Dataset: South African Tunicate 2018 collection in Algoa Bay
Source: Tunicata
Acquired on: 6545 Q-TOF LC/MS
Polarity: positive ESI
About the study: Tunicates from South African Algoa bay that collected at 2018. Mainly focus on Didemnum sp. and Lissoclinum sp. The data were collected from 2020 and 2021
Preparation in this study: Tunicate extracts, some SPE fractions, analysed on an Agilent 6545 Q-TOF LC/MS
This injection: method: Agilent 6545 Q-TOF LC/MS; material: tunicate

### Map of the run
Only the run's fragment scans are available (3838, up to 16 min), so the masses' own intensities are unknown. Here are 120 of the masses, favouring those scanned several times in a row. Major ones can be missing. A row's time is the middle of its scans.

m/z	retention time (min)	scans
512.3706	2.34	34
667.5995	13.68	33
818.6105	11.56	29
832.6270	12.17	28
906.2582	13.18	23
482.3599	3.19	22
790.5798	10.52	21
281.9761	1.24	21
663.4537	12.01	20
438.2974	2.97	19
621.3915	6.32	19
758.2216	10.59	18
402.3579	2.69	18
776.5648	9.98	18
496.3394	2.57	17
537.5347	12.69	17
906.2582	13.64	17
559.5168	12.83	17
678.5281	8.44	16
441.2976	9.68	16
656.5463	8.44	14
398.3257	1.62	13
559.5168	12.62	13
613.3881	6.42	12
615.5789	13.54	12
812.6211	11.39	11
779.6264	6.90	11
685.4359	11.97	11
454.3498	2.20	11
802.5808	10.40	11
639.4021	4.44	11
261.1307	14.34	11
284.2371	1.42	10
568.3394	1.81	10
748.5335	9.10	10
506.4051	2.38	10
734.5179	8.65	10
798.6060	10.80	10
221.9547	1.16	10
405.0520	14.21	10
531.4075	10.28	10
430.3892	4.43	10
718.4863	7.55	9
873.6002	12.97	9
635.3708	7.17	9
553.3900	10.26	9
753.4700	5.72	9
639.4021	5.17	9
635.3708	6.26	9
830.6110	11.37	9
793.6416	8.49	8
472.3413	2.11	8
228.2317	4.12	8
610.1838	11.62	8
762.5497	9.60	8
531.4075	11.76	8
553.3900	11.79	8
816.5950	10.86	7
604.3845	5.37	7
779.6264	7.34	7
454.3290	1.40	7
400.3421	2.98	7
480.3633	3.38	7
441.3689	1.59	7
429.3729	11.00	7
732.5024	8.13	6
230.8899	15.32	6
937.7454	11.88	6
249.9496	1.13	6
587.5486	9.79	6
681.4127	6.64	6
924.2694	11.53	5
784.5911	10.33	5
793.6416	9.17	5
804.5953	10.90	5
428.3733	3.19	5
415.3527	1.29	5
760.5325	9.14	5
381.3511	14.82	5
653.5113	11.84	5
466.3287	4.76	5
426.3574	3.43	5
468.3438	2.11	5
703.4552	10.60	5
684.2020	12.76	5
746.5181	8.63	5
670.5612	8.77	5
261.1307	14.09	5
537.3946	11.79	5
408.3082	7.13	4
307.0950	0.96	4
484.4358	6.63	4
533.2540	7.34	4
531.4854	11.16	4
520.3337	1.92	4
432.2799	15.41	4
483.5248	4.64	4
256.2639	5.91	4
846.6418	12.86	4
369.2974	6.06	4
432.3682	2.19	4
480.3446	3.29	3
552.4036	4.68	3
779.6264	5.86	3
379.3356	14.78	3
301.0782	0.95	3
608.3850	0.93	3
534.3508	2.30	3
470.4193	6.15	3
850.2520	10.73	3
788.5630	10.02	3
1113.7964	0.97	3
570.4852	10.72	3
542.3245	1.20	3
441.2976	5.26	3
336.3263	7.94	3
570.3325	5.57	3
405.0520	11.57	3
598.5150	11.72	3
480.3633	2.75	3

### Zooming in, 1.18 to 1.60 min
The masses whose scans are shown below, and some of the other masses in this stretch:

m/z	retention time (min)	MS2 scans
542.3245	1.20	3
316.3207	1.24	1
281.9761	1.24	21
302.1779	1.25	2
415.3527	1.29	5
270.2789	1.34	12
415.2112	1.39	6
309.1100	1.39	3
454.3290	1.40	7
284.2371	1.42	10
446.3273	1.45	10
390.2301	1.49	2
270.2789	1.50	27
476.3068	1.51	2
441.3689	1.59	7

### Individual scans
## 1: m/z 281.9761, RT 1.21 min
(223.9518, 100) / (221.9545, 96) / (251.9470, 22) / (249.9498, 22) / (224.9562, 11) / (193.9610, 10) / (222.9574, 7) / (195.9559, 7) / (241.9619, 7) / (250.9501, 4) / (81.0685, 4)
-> Reads as inorganic or metal-containing ion.

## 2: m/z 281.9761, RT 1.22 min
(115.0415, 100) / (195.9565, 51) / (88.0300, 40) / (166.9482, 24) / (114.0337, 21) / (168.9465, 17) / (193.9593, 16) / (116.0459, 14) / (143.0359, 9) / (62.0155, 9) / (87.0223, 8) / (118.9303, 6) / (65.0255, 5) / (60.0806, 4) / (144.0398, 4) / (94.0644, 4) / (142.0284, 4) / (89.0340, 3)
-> Best ion formula, uncertain: C11H9BrNO3+.

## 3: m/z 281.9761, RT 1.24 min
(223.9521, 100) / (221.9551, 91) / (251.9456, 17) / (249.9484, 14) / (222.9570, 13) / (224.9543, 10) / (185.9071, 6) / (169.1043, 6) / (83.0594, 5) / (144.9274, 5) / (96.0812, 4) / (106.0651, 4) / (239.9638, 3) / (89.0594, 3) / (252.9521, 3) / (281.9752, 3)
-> Reads as inorganic or metal-containing ion.

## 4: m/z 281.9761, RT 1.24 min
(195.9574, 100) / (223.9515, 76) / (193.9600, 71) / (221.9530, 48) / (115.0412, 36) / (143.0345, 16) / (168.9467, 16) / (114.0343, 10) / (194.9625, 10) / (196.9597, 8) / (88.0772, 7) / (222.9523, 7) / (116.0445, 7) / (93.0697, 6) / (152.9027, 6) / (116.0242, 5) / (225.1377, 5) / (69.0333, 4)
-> Reads as inorganic or metal-containing ion.

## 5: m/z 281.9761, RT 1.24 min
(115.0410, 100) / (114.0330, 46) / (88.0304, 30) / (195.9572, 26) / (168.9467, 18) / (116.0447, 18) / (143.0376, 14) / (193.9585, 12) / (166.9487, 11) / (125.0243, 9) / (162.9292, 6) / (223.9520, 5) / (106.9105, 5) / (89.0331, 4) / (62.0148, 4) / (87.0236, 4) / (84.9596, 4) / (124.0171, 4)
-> Best ion formula, uncertain: C11H9BrNO3+.

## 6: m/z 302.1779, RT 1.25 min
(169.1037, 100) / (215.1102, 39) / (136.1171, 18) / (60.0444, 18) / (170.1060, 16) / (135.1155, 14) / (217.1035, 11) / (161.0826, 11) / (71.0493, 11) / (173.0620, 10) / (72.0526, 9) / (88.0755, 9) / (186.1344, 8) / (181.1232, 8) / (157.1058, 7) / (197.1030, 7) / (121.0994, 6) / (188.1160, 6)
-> Fragments with one fitting formula: 88.0755 C4H10NO+, 71.0493 C4H7O+, 60.0444 C2H6NO+. Candidate ion formulas, none certain: C15H28NO3S+, score 0.91. The first would be C15H27NO3S as [M+H]+. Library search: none.

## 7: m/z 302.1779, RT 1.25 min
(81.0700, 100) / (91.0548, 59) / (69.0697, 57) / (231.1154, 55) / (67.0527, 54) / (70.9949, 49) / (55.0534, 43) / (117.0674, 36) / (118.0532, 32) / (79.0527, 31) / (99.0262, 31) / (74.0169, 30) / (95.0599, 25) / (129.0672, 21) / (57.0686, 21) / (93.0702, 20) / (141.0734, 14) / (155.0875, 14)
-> Best ion formula, uncertain: C15H28NO3S+.

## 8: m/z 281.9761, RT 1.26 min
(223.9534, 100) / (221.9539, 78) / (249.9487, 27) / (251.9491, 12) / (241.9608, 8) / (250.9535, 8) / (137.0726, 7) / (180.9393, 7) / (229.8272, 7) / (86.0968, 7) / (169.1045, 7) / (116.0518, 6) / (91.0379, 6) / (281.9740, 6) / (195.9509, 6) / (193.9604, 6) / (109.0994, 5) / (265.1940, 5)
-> Reads as inorganic or metal-containing ion.

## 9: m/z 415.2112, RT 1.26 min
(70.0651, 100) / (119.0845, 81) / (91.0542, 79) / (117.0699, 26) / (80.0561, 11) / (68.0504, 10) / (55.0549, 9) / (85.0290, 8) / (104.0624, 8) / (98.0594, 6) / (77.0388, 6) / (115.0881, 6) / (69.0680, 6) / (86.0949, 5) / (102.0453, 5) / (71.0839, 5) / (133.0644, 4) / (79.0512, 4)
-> Fragments with one fitting formula: 117.0699 C9H9+, 91.0542 C7H7+, 85.0290 C4H5O2+, 70.0651 C4H8N+, 55.0549 C4H7+. No confident formula. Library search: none.

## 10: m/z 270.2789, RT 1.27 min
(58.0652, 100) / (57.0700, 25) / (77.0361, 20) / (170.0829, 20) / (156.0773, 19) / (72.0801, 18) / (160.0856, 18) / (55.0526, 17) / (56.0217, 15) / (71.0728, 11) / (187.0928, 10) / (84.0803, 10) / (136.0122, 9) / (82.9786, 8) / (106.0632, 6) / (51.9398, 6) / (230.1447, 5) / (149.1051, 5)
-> Best ion formula, uncertain: C17H36NO+.
Ranked candidates for C17H35NO [M+H]+:
4-tridecylmorpholine, CCCCCCCCCCCCCN1CCOCC1: 0.14
other: 0.86

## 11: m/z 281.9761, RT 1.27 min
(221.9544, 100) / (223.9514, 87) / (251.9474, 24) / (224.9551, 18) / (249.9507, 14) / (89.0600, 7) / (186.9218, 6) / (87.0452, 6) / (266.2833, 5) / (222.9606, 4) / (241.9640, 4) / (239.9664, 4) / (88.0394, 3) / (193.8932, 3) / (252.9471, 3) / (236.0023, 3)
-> Reads as inorganic or metal-containing ion.

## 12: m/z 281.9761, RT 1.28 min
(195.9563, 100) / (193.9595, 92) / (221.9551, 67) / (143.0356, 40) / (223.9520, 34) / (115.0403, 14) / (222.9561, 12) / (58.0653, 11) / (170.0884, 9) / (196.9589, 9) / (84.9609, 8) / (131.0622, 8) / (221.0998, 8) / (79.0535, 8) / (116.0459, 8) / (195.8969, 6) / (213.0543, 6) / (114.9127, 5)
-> Reads as inorganic or metal-containing ion.

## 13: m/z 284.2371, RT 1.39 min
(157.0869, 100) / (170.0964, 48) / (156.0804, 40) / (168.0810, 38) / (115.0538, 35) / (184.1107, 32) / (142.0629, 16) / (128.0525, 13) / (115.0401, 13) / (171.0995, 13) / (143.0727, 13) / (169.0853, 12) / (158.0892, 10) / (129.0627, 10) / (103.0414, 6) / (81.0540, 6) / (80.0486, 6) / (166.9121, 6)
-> Likely formula C20H29N ([M+H]+, ion C20H30N+). Much of the strong signal is not assigned to this ion.

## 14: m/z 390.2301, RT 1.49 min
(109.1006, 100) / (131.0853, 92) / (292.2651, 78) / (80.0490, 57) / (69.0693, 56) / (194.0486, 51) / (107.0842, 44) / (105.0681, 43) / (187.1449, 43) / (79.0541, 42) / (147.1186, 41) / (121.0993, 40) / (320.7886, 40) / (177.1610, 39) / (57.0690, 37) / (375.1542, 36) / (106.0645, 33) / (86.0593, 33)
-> Fragments with one fitting formula: 131.0853 C10H11+, 109.1006 C8H13+, 80.0490 C5H6N+, 79.0541 C6H7+, 69.0693 C5H9+. No confident formula. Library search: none.

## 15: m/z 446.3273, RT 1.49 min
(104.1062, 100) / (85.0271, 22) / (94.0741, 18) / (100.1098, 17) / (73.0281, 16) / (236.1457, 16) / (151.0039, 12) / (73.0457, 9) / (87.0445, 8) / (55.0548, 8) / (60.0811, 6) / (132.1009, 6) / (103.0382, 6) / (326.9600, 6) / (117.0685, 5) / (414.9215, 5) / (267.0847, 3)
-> Best ion formula, uncertain: C27H44NO4+.

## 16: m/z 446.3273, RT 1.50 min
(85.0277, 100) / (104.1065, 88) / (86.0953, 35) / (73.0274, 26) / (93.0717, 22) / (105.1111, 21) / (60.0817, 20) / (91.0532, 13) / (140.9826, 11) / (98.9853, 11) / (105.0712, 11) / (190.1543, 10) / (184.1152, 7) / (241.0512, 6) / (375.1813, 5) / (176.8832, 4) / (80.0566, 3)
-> Best ion formula, uncertain: C27H44NO4+.

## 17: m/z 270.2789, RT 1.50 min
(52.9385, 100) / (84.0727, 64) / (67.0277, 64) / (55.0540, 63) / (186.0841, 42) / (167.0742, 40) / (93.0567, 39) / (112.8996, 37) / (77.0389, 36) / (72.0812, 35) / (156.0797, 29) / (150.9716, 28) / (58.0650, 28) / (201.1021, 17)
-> Ion formula C17H36NO+; adduct and structure open. A better scan would help confirm this. Much of the strong signal is not assigned to this ion.

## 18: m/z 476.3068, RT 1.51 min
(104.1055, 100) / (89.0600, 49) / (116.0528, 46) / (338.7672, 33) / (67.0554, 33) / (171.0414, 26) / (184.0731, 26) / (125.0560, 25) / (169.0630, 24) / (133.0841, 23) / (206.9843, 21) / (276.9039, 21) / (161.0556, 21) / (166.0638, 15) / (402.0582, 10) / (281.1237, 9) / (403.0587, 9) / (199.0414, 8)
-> Best ion formula, uncertain: C20H46NO11+. A better scan would help confirm this.

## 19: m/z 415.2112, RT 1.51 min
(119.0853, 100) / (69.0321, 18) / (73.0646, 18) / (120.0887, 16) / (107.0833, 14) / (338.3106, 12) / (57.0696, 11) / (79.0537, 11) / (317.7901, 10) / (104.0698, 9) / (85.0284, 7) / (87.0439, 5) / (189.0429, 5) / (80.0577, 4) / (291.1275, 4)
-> Likely Austinoneol, C=C1C2(C)CC3=C(C)C4(C=CC(=O)OC4(C)C)CCC3(C)C1(C(=O)OC)C(=O)C2O (C24H30O6, [M+H]+).
Ranked candidates for C24H30O6 [M+H]+:
Austinoneol, C=C1C2(C)CC3=C(C)C4(C=CC(=O)OC4(C)C)CCC3(C)C1(C(=O)OC)C(=O)C2O: 0.78
other: 0.22

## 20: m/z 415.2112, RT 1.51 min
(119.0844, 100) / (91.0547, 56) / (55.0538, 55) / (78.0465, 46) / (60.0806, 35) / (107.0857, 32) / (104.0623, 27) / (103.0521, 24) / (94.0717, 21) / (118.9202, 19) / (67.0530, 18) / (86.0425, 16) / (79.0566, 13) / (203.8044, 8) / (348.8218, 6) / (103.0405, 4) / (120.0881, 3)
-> Ion formula C24H31O6+; adduct and structure open.

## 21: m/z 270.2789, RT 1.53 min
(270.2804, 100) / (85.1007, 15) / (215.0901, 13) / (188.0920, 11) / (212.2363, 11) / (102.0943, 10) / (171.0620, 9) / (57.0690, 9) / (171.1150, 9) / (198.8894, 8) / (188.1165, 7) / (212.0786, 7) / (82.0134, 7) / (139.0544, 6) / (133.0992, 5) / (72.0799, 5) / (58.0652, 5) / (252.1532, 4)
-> Best ion formula, uncertain: C17H36NO+.

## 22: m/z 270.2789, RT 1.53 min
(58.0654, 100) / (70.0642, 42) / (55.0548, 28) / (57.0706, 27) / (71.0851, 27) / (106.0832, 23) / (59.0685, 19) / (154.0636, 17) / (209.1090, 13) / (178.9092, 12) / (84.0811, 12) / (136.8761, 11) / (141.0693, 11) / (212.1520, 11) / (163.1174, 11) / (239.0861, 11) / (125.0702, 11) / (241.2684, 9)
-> Best ion formula, uncertain: C17H36NO+.

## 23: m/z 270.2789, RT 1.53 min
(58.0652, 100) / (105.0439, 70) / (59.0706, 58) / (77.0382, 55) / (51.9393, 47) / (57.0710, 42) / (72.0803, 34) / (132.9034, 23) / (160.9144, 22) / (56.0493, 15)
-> Best ion formula, uncertain: C17H36NO+.

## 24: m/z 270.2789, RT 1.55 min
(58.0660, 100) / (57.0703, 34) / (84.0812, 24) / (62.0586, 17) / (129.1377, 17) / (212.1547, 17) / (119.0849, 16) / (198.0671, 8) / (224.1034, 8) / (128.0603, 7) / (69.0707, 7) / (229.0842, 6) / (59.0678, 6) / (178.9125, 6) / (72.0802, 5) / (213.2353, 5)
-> Likely formula C17H35NO ([M+H]+, ion C17H36NO+). A better scan would help confirm this.

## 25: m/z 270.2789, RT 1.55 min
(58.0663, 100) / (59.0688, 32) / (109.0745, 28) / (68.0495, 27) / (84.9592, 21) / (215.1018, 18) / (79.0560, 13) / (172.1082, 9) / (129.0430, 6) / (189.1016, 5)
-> Ion formula C17H36NO+; adduct and structure open. A better scan would help confirm this.

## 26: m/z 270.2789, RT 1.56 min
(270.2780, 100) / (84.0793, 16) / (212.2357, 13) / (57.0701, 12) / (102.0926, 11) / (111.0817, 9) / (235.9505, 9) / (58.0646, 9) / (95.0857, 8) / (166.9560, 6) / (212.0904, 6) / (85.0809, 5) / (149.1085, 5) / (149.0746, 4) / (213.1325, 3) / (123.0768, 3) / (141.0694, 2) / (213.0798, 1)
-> Ion formula C17H36NO+; adduct and structure open. A better scan would help confirm this.

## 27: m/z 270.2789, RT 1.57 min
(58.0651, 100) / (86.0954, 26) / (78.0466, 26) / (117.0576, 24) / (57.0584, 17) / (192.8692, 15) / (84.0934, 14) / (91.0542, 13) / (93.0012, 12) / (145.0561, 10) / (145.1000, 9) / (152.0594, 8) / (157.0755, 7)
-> Ion formula C17H36NO+; adduct and structure open. A better scan would help confirm this.

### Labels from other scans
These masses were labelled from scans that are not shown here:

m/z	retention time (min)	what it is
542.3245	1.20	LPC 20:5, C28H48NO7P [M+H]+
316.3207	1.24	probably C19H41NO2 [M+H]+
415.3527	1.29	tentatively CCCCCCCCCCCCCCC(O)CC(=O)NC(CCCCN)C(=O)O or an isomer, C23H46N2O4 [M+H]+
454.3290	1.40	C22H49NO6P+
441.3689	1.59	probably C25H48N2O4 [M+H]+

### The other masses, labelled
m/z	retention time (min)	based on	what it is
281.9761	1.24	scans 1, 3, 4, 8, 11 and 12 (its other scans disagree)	probably an inorganic or metal-containing ion
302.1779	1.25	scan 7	tentatively C15H28NO3S+
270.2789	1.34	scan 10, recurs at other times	tentatively C17H36NO+ (perhaps background, or a peak's tail)
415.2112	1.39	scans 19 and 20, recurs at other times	likely Austinoneol, C24H30O6 [M+H]+ (perhaps background, or a peak's tail)
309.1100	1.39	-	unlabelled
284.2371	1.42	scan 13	probably C20H29N [M+H]+ (the spectrum may be mixed)
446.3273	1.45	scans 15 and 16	tentatively C27H44NO4+
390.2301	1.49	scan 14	unlabelled
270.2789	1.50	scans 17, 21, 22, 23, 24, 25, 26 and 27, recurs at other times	probably C17H35NO [M+H]+ (perhaps background, or a peak's tail)
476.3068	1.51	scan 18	tentatively C20H46NO11+